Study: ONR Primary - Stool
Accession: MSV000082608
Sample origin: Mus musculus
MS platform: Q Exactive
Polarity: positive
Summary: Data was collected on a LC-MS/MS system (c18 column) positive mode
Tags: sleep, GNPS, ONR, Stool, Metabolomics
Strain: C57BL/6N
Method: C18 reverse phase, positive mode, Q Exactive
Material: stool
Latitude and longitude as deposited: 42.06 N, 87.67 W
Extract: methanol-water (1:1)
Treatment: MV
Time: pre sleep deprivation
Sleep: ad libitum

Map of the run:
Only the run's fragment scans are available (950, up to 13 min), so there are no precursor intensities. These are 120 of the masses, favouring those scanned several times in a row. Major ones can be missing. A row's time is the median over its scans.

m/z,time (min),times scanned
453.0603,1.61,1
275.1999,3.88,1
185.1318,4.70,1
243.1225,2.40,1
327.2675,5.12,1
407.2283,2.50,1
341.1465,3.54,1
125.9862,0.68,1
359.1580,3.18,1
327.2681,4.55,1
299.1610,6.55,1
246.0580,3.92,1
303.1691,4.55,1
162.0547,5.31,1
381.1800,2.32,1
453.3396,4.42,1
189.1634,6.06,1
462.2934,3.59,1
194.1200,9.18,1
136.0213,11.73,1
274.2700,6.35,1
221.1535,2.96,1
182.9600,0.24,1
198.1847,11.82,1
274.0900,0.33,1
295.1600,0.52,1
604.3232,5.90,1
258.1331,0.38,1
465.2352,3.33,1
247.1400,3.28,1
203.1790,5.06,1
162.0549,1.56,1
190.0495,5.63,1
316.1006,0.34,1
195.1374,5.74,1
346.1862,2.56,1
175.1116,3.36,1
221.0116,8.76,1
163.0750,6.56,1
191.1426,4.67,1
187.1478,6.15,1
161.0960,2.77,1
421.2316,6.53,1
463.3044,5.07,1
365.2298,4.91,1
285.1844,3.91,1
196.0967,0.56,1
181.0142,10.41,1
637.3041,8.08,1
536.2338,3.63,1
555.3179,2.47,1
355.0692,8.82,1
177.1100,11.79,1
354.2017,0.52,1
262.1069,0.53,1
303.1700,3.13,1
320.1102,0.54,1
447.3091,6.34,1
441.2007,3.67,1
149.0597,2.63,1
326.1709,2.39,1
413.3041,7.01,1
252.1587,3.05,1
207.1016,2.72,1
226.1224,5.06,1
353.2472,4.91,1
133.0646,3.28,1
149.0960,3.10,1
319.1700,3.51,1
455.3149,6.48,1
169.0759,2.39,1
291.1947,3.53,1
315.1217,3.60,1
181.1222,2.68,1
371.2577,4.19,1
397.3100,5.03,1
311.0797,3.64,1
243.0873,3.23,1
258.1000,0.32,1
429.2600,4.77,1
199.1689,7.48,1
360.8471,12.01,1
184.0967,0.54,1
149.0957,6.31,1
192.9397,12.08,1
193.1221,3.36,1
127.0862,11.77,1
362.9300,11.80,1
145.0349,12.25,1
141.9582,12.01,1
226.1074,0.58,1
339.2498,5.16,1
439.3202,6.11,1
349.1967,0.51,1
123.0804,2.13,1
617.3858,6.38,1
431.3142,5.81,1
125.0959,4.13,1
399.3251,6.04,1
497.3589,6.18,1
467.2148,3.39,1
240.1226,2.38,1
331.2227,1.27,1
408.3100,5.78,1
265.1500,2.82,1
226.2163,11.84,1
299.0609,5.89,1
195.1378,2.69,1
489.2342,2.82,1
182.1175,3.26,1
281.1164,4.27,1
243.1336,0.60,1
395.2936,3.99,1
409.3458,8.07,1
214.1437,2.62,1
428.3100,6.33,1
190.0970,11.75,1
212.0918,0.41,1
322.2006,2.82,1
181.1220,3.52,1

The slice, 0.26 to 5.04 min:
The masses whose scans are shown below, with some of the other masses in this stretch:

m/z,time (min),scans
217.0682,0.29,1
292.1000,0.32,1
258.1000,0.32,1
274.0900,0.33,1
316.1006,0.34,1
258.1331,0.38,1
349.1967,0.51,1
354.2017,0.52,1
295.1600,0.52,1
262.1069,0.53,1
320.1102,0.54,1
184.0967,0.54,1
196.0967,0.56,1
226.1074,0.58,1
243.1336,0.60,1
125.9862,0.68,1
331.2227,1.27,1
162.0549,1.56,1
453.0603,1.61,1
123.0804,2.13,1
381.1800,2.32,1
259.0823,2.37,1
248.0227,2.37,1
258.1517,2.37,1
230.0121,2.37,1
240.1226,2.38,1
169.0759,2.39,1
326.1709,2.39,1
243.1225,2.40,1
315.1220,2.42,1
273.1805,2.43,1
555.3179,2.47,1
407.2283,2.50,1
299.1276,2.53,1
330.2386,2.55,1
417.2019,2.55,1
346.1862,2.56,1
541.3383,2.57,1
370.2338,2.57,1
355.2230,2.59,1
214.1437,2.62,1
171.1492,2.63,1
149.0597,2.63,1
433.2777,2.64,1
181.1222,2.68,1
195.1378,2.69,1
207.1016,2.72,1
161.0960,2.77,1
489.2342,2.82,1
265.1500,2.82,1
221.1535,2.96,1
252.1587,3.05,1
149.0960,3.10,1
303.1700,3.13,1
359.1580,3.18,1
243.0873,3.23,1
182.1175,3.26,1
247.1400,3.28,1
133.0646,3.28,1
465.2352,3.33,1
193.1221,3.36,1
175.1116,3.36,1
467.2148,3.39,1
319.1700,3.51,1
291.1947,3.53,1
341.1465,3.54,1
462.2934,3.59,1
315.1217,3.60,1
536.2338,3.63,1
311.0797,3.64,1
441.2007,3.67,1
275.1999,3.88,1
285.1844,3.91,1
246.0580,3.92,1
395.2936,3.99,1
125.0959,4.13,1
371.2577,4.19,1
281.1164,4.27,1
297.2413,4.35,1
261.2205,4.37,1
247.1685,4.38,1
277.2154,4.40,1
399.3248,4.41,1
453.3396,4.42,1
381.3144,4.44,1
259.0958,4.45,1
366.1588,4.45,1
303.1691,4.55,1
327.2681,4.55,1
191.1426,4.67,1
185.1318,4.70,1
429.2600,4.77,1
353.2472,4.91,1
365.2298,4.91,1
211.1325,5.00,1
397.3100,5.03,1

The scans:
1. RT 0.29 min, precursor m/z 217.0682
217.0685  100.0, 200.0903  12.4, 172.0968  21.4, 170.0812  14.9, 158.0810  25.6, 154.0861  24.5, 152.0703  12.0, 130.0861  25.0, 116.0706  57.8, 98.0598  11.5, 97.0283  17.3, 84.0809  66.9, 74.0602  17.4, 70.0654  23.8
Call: Fragments with one fitting formula: 152.0703 C8H10NO2+, 98.0598 C5H8NO+, 74.0602 C3H8NO+, 70.0654 C4H8N+. Possible markers: 70.0654 (proline immonium).

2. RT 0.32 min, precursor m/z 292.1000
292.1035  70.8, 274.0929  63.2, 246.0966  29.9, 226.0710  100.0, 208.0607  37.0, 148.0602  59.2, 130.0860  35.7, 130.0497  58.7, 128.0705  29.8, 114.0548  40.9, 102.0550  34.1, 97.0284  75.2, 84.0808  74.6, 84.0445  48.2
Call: Best ion formula, uncertain: C11H18NO8+. (p = 0.80).
Peak formulas, by exact mass: 292.1035: C11H18NO8+ precursor; 274.0929: C11H16NO7+; 246.0966: C10H16NO6+; 226.0710: C10H12NO5+; 208.0607: C10H10NO4+; 148.0602: C5H10NO4+; 130.0860: C6H12NO2+; 130.0497: C5H8NO3+; 128.0705: C6H10NO2+; 114.0548: C5H8NO2+; 102.0550: C4H8NO2+; 97.0284: C5H5O2+; 84.0808: C5H10N+; 84.0445: C4H6NO+

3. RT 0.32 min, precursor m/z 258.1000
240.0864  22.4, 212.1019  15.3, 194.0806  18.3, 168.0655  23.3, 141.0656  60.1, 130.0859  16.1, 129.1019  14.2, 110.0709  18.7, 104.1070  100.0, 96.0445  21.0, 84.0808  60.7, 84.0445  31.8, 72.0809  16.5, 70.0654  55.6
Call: Fragments with one fitting formula: 141.0656 C6H9N2O2+, 110.0709 C5H8N3+, 104.1070 C5H14NO+, 96.0445 C5H6NO+, 84.0808 C5H10N+, 84.0445 C4H6NO+, 72.0809 C4H10N+, 70.0654 C4H8N+. Possible markers: 110.0709 (histidine immonium), 104.1070 (choline), 84.0808 (lysine or pipecolate immonium). Ranked ion formulas (unconfirmed): C11H17ClN3O2+, score 0.42.

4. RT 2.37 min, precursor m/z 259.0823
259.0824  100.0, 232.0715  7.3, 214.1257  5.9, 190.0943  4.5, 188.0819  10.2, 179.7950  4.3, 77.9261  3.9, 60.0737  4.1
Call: Composition C12H11N4O3+; not identified further. This scan alone may not settle the call.

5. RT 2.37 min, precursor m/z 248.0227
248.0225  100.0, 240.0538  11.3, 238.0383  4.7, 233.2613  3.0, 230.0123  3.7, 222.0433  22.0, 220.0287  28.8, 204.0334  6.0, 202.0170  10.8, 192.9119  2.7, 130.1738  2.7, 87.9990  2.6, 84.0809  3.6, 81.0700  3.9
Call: Likely calcium adduct ion: CaC10H10NO4+. (p = 0.82)

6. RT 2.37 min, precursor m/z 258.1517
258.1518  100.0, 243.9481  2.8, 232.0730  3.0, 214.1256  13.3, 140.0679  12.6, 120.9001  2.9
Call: Best ion formula, uncertain: C13H24NO2S+.

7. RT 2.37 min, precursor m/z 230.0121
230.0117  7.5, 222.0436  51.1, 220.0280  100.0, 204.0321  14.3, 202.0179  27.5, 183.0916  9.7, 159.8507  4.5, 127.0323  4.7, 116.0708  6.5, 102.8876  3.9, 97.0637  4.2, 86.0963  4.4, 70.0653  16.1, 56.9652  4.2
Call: Mass differences fit CO to 202.0179.

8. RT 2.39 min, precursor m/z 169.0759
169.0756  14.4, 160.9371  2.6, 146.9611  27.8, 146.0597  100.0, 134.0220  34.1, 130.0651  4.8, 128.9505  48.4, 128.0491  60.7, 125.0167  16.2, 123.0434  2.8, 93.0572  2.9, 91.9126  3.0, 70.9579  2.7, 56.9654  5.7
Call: Likely calcium adduct ion: CaC5H13N4+. (p = 0.74)

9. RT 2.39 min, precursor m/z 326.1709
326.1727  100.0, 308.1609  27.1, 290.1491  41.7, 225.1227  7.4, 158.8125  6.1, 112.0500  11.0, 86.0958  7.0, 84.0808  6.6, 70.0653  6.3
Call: Mass differences fit H2O to 308.1609, 2 H2O to 290.1491. Ranked ion formulas (unconfirmed): C15H24N3O5+, score 0.85. If right, neutral C15H23N3O5, [M+H]+. Under C15H24N3O5+: fragment formulas: 308.1609 C15H22N3O4+, 290.1491 C15H20N3O3+, 225.1227 C11H17N2O3+, 112.0500 C4H6N3O+, 86.0958 C5H12N+, 84.0808 C5H10N+, 70.0653 C4H8N+.

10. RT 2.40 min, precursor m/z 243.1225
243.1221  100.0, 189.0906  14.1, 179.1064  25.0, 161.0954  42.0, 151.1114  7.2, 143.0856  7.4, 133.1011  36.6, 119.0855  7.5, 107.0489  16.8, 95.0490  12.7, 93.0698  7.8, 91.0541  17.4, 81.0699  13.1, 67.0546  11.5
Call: Mass differences fit 3 H2O to 189.0906, CH2O2 + H2O to 179.1064, C6H10O5 to 81.0699. Fragments with one fitting formula: 133.1011 C10H13+, 119.0855 C9H11+, 107.0489 C7H7O+, 95.0490 C6H7O+, 93.0698 C7H9+, 91.0541 C7H7+, 81.0699 C6H9+, 67.0546 C5H7+. Possible markers: 91.0541 (benzyl or tropylium).

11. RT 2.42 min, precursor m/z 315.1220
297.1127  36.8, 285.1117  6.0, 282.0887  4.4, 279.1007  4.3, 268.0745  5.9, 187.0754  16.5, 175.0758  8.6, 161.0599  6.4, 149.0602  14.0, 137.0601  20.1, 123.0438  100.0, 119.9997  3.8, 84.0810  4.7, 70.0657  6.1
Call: C18H19O5+; most likely C18H18O5 as [M+H]+. No structure assigned. (p = 0.75).
Peak formulas, by exact mass: 297.1127: C18H17O4+; 285.1117: C17H17O4+; 279.1007: C18H15O3+; 187.0754: C12H11O2+; 175.0758: C11H11O2+; 161.0599: C10H9O2+; 149.0602: C9H9O2+; 137.0601: C8H9O2+; 123.0438: C7H7O2+

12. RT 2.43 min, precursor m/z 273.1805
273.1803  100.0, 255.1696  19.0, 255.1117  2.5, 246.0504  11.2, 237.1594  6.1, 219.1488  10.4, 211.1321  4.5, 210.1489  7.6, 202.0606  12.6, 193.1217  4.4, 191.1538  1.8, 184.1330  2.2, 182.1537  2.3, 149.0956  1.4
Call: C13H25N2O4+; most likely C13H24N2O4 as [M+H]+. No structure assigned. (p = 0.85).
Peak formulas, by exact mass: 273.1803: C13H25N2O4+ precursor; 255.1696: C13H23N2O3+; 237.1594: C13H21N2O2+; 219.1488: C13H19N2O+; 211.1321: C12H19O3+; 210.1489: C12H20NO2+; 193.1217: C12H17O2+; 191.1538: C12H19N2+; 184.1330: C10H18NO2+; 182.1537: C11H20NO+; 149.0956: C10H13O+

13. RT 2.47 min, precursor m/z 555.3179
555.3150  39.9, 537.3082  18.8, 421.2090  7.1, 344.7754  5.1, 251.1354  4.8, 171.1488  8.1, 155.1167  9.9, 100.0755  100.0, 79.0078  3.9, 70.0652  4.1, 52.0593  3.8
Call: Best ion formula, uncertain: C30H43N4O6+. This scan alone may not settle the call. (p = 0.68).
Peak formulas, by exact mass: 555.3150: C30H43N4O6+ precursor; 537.3082: C30H41N4O5+; 421.2090: C20H29N4O6+; 251.1354: C8H19N4O5+; 171.1488: C9H19N2O+; 155.1167: C8H15N2O+; 100.0755: C5H10NO+; 70.0652: C4H8N+

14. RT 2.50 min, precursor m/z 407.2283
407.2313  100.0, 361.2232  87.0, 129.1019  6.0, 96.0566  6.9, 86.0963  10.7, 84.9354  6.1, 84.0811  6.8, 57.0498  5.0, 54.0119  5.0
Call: Mass differences fit CH2O2 to 361.2232. Fragments with one fitting formula: 86.0963 C5H12N+, 84.0811 C5H10N+. Ranked ion formulas (unconfirmed): C20H31N4O5+, score 0.43.

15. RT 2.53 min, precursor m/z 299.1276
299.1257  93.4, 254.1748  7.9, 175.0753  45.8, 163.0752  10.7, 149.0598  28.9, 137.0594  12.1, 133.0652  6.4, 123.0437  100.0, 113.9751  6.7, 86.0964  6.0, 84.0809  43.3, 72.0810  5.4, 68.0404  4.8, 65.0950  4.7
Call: Fragments with one fitting formula: 86.0964 C5H12N+, 84.0809 C5H10N+, 72.0810 C4H10N+. Possible markers: 84.0809 (lysine or pipecolate immonium).

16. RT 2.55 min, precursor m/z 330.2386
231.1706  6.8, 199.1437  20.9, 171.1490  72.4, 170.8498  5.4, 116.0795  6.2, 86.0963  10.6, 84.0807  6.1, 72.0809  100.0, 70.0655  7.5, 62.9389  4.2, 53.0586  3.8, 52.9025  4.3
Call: C16H32N3O4+; most likely C16H31N3O4 as [M+H]+. No structure assigned. (p = 0.98).
Possible structures for C16H31N3O4 [M+H]+ (probability): 0.29 Val-Val-Leu, CC(C)CC(NC(=O)C(NC(=O)C(N)C(C)C)C(C)C)C(=O)O; 0.18 Val-Val-Ile, CCC(C)C(NC(=O)C(NC(=O)C(N)C(C)C)C(C)C)C(=O)O; 0.53 other
Peak formulas, by exact mass: 231.1706: C11H23N2O3+; 199.1437: C10H19N2O2+; 171.1490: C9H19N2O+; 86.0963: C5H12N+; 84.0807: C5H10N+; 72.0809: C4H10N+; 70.0655: C4H8N+

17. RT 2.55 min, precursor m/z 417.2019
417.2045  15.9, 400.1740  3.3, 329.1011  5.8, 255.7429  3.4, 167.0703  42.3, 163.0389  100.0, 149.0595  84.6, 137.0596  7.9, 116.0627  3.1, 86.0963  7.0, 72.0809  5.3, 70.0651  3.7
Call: Ranked ion formulas (unconfirmed): C22H29N2O6+, score 0.73. If right, neutral C22H28N2O6, [M+H]+. Under C22H29N2O6+: assigned ions: 329.1011 C18H17O6+, 167.0703 C9H11O3+, 163.0389 C9H7O3+, 149.0595 C9H9O2+, 137.0596 C8H9O2+, 86.0963 C5H12N+, 72.0809 C4H10N+.

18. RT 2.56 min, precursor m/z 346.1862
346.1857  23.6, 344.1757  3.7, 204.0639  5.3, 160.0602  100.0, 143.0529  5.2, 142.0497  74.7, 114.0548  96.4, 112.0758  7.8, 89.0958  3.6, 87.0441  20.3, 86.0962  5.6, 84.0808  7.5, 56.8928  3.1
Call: Fragments with one fitting formula: 142.0497 C6H8NO3+, 114.0548 C5H8NO2+, 112.0758 C6H10NO+, 87.0441 C4H7O2+, 86.0962 C5H12N+, 84.0808 C5H10N+.

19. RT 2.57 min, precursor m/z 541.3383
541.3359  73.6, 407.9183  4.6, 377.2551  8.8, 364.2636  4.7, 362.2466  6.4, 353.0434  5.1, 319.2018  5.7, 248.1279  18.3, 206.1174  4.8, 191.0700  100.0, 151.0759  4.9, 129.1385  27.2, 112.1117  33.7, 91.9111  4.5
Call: C30H45N4O5+; most likely C30H44N4O5 as [M+H]+. No structure assigned. (p = 0.88).
Peak formulas, by exact mass: 541.3359: C30H45N4O5+ precursor; 377.2551: C20H33N4O3+; 364.2636: C25H34NO+; 362.2466: C25H32NO+; 319.2018: C18H27N2O3+; 248.1279: C14H18NO3+; 206.1174: C12H16NO2+; 191.0700: C11H11O3+; 151.0759: C9H11O2+; 129.1385: C7H17N2+; 112.1117: C7H14N+

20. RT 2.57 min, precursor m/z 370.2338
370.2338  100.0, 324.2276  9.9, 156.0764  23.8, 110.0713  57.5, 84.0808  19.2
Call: Best ion formula, uncertain: C18H32N3O5+. (p = 0.84). Class: Carboxylic acids and derivatives.
Peak formulas, by exact mass: 370.2338: C18H32N3O5+ precursor; 324.2276: C17H30N3O3+; 156.0764: C6H10N3O2+; 110.0713: C5H8N3+; 84.0808: C5H10N+

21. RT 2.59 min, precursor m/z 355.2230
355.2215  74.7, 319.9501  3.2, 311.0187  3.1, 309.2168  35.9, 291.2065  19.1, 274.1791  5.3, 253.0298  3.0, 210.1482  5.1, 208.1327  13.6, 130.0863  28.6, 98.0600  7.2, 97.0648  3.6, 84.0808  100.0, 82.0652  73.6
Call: Best ion formula, uncertain: C18H31N2O5+. This scan alone may not settle the call. (p = 0.72).
Peak formulas, by exact mass: 355.2215: C18H31N2O5+ precursor; 309.2168: C17H29N2O3+; 291.2065: C17H27N2O2+; 274.1791: C17H24NO2+; 210.1482: C12H20NO2+; 208.1327: C12H18NO2+; 130.0863: C6H12NO2+; 98.0600: C5H8NO+; 84.0808: C5H10N+; 82.0652: C5H8N+

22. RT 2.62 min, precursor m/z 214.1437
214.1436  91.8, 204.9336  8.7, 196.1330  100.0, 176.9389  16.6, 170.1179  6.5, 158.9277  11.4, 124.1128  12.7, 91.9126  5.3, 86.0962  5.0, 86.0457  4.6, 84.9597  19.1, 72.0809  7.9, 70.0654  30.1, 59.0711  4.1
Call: Composition C11H20NO3+; not identified further. This scan alone may not settle the call. (p = 0.98).
Peak formulas, by exact mass: 214.1436: C11H20NO3+ precursor; 196.1330: C11H18NO2+; 170.1179: C9H16NO2+; 124.1128: C8H14N+; 86.0962: C5H12N+; 72.0809: C4H10N+; 70.0654: C4H8N+

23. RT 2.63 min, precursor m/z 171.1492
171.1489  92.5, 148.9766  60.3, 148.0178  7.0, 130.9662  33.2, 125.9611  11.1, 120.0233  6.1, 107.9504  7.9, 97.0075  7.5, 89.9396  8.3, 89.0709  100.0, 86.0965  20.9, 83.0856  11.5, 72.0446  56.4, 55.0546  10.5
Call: Tentatively 3-Cyclohexyl-1,1-dimethylurea, CN(C)C(=O)NC1CCCCC1 (C9H18N2O, [M+H]+). (p = 0.59).
Possible structures for C9H18N2O [M+H]+ (probability): 0.59 3-Cyclohexyl-1,1-dimethylurea, CN(C)C(=O)NC1CCCCC1; 0.41 other
Peak formulas, by exact mass: 171.1489: C9H19N2O+ precursor; 89.0709: C3H9N2O+; 86.0965: C5H12N+; 83.0856: C6H11+; 72.0446: C3H6NO+; 55.0546: C4H7+

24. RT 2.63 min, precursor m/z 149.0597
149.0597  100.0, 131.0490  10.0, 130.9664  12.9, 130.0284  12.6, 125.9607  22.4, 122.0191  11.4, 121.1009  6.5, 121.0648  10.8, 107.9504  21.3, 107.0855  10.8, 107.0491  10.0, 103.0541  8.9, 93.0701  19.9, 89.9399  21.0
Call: Best ion formula, uncertain: C9H9O2+.

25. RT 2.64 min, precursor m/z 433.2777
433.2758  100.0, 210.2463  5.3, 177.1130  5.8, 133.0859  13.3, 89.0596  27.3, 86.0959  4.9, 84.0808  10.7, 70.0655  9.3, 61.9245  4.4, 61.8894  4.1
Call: Fragments with one fitting formula: 133.0859 C6H13O3+, 89.0596 C4H9O2+, 86.0959 C5H12N+, 84.0808 C5H10N+, 70.0655 C4H8N+. Possible markers: 133.0859 (polyethylene glycol unit), 89.0596 (polyethylene glycol unit), 86.0959 (leucine or isoleucine immonium).

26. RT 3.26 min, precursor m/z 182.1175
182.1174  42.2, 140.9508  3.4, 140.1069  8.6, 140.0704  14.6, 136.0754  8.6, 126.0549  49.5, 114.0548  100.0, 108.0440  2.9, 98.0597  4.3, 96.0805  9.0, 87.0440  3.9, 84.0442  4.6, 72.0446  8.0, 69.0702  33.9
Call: C10H16NO2+; most likely C10H15NO2 as [M+H]+. No structure assigned. (p = 0.85).
Peak formulas, by exact mass: 182.1174: C10H16NO2+ precursor; 140.1069: C8H14NO+; 140.0704: C7H10NO2+; 136.0754: C8H10NO+; 126.0549: C6H8NO2+; 114.0548: C5H8NO2+; 98.0597: C5H8NO+; 96.0805: C6H10N+; 84.0442: C4H6NO+; 72.0446: C3H6NO+; 69.0702: C5H9+

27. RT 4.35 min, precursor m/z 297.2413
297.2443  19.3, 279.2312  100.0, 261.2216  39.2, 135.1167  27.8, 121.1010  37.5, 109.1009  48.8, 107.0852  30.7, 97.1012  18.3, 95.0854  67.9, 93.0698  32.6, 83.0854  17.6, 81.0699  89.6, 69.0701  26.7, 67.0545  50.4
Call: Composition C18H33O3+; not identified further. (p = 1.00).
Peak formulas, by exact mass: 297.2443: C18H33O3+ precursor; 279.2312: C18H31O2+; 261.2216: C18H29O+; 135.1167: C10H15+; 121.1010: C9H13+; 109.1009: C8H13+; 107.0852: C8H11+; 97.1012: C7H13+; 95.0854: C7H11+; 93.0698: C7H9+; 83.0854: C6H11+; 81.0699: C6H9+; 69.0701: C5H9+; 67.0545: C5H7+

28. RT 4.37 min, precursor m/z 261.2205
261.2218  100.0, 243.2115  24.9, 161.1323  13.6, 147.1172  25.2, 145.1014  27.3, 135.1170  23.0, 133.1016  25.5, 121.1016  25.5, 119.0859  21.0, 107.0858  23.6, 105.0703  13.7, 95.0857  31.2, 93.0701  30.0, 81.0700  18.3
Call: Composition C18H29O+; not identified further. (p = 1.00).
Peak formulas, by exact mass: 261.2218: C18H29O+ precursor; 243.2115: C18H27+; 161.1323: C12H17+; 147.1172: C11H15+; 145.1014: C11H13+; 135.1170: C10H15+; 133.1016: C10H13+; 121.1016: C9H13+; 119.0859: C9H11+; 107.0858: C8H11+; 105.0703: C8H9+; 95.0857: C7H11+; 93.0701: C7H9+; 81.0700: C6H9+

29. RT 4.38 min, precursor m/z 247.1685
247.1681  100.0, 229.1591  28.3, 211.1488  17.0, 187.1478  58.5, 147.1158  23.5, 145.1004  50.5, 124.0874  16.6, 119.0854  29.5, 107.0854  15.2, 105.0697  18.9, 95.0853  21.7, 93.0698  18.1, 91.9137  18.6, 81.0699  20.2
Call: Composition C16H23O2+; not identified further. (p = 1.00).
Peak formulas, by exact mass: 247.1681: C16H23O2+ precursor; 229.1591: C16H21O+; 211.1488: C16H19+; 187.1478: C14H19+; 147.1158: C11H15+; 145.1004: C11H13+; 119.0854: C9H11+; 107.0854: C8H11+; 105.0697: C8H9+; 95.0853: C7H11+; 93.0698: C7H9+; 81.0699: C6H9+

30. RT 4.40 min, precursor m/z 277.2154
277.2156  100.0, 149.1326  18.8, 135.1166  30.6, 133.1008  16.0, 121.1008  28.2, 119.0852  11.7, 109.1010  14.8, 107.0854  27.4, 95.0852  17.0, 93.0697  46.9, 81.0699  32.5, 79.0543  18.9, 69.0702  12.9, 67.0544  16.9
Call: Composition C18H29O2+; not identified further. (p = 1.00).
Peak formulas, by exact mass: 277.2156: C18H29O2+ precursor; 149.1326: C11H17+; 135.1166: C10H15+; 133.1008: C10H13+; 121.1008: C9H13+; 119.0852: C9H11+; 109.1010: C8H13+; 107.0854: C8H11+; 95.0852: C7H11+; 93.0697: C7H9+; 81.0699: C6H9+; 79.0543: C6H7+; 69.0702: C5H9+; 67.0544: C5H7+

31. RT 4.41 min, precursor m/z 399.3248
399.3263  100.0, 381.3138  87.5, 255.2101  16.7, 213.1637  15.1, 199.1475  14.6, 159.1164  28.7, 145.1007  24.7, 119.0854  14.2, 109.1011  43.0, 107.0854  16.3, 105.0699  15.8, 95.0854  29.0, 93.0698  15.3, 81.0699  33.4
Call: Composition C27H43O2+; not identified further. (p = 1.00). Class: Steroids and steroid derivatives.
Peak formulas, by exact mass: 399.3263: C27H43O2+ precursor; 381.3138: C27H41O+; 255.2101: C19H27+; 213.1637: C16H21+; 199.1475: C15H19+; 159.1164: C12H15+; 145.1007: C11H13+; 119.0854: C9H11+; 109.1011: C8H13+; 107.0854: C8H11+; 105.0699: C8H9+; 95.0854: C7H11+; 93.0698: C7H9+; 81.0699: C6H9+

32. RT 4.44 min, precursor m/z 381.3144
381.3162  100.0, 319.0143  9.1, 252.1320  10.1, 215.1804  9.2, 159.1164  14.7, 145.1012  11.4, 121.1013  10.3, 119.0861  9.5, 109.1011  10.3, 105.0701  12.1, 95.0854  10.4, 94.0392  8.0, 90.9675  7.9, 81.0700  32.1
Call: Composition C27H41O+; not identified further. (p = 0.92).
Peak formulas, by exact mass: 381.3162: C27H41O+ precursor; 159.1164: C12H15+; 145.1012: C11H13+; 121.1013: C9H13+; 119.0861: C9H11+; 109.1011: C8H13+; 105.0701: C8H9+; 95.0854: C7H11+; 81.0700: C6H9+

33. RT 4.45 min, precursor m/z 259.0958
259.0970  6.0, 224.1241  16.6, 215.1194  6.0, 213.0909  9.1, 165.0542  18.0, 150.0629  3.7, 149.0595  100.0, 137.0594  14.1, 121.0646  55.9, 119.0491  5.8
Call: Composition C15H15O4+; not identified further. (p = 1.00). Class: Stilbenes.
Peak formulas, by exact mass: 259.0970: C15H15O4+ precursor; 213.0909: C14H13O2+; 165.0542: C9H9O3+; 149.0595: C9H9O2+; 137.0594: C8H9O2+; 121.0646: C8H9O+; 119.0491: C8H7O+

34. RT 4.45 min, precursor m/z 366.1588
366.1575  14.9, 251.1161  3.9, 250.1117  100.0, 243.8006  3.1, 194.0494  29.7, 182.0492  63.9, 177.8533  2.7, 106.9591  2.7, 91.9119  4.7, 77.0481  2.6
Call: C16H24N5O3S+; most likely C16H23N5O3S as [M+H]+. No structure assigned. (p = 0.94). Class: Purine nucleosides.
Possible structures for C16H23N5O3S [M+H]+ (probability): 0.19 CSc1nc(NCC=C(C)C)c2ncn(C3CC(O)C(CO)O3)c2n1 (in silico); 0.81 other
Peak formulas, by exact mass: 366.1575: C16H24N5O3S+ precursor; 250.1117: C11H16N5S+; 194.0494: C7H8N5S+; 182.0492: C6H8N5S+

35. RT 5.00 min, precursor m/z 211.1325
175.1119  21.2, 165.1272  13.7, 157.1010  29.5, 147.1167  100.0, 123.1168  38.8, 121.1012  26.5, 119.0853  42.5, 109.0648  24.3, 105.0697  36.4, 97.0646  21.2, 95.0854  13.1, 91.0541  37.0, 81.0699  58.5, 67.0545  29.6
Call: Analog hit: FA 12:2;O2 | [M+H]+ | delta -18.0106 | -H2O. Ion formula C12H19O3+. Likely change: water lost: an anhydro form, or an in-source dehydration ion of the same compound. The link is tentative.
Peak formulas, by exact mass: 175.1119: C12H15O+; 165.1272: C11H17O+; 157.1010: C12H13+; 147.1167: C11H15+; 123.1168: C9H15+; 121.1012: C9H13+; 119.0853: C9H11+; 109.0648: C7H9O+; 105.0697: C8H9+; 97.0646: C6H9O+; 95.0854: C7H11+; 91.0541: C7H7+; 81.0699: C6H9+; 67.0545: C5H7+

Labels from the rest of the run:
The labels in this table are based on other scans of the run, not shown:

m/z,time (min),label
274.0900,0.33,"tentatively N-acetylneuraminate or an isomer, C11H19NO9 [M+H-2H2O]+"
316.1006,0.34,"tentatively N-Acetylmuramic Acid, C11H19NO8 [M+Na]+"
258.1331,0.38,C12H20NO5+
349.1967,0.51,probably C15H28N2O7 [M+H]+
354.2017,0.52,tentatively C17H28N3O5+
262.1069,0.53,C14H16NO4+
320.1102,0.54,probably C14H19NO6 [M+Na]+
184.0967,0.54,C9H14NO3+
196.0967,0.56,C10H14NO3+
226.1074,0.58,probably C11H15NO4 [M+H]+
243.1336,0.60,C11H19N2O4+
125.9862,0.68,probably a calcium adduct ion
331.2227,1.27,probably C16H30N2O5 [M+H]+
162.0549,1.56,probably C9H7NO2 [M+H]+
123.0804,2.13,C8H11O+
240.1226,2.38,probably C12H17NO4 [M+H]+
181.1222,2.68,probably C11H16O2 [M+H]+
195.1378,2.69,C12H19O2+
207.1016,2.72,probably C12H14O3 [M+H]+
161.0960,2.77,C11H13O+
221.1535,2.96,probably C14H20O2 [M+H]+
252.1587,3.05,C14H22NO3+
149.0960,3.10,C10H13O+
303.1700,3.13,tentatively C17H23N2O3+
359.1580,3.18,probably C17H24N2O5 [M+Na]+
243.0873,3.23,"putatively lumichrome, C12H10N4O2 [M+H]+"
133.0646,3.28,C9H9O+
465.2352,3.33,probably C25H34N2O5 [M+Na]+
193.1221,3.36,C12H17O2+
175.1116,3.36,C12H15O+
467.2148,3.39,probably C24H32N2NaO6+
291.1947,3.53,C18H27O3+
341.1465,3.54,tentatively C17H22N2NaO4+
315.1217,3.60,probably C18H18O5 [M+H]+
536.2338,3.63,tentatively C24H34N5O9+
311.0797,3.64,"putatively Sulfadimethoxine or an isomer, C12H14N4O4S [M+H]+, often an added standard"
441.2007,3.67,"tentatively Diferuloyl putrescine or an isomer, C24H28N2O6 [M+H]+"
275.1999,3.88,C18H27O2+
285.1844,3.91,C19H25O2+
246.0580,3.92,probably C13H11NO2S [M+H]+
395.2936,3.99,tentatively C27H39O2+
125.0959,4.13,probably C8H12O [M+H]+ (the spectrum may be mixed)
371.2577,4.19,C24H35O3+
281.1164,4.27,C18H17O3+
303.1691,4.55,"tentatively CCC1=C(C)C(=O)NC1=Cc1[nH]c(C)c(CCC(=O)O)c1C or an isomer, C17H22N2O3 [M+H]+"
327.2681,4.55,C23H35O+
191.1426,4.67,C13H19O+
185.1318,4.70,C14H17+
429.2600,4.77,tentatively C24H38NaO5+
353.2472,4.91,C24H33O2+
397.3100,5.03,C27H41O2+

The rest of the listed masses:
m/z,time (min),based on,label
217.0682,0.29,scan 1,not assigned
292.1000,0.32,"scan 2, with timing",probably [M+H-H2O]+ of the molecule that gives 274.0900 (tentatively N-acetylneuraminate or an isomer)
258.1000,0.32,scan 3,not assigned
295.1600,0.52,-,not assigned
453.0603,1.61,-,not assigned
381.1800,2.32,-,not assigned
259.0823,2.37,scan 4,probably C12H11N4O3+
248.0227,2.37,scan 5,probably a calcium adduct ion
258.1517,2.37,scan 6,tentatively C13H24NO2S+
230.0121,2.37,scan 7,not assigned
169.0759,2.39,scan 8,probably a calcium adduct ion
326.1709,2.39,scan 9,not assigned
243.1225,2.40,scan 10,not assigned
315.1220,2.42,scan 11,probably C18H18O5 [M+H]+
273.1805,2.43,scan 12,probably C13H24N2O4 [M+H]+
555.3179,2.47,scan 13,tentatively C30H43N4O6+
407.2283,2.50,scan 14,not assigned
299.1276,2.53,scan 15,not assigned
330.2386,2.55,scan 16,probably C16H31N3O4 [M+H]+
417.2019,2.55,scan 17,not assigned
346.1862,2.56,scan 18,not assigned
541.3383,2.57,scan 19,probably C30H44N4O5 [M+H]+
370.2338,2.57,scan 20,tentatively C18H32N3O5+
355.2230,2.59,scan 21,tentatively C18H31N2O5+
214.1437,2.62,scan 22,probably C11H20NO3+
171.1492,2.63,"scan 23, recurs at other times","tentatively 3-Cyclohexyl-1,1-dimethylurea, C9H18N2O [M+H]+ (perhaps background, or a peak's tail)"
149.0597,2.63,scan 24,tentatively C9H9O2+
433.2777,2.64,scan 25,not assigned
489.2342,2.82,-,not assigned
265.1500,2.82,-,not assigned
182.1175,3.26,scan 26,probably C10H15NO2 [M+H]+
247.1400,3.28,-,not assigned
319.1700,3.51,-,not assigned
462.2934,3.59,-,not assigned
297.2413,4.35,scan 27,C18H33O3+
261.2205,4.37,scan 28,C18H29O+
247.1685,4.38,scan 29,C16H23O2+
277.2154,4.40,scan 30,C18H29O2+
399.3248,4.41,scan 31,C27H43O2+
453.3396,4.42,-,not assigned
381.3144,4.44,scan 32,C27H41O+
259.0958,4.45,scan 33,C15H15O4+
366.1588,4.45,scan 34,probably C16H23N5O3S [M+H]+
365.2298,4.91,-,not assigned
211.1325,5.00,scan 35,C12H19O3+

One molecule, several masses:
- At 0.33 min, 2 masses probably come from one molecule, tentatively N-acetylneuraminate or an isomer (C11H19NO9): 274.0900 [M+H-2H2O]+ and 292.1000 [M+H-H2O]+.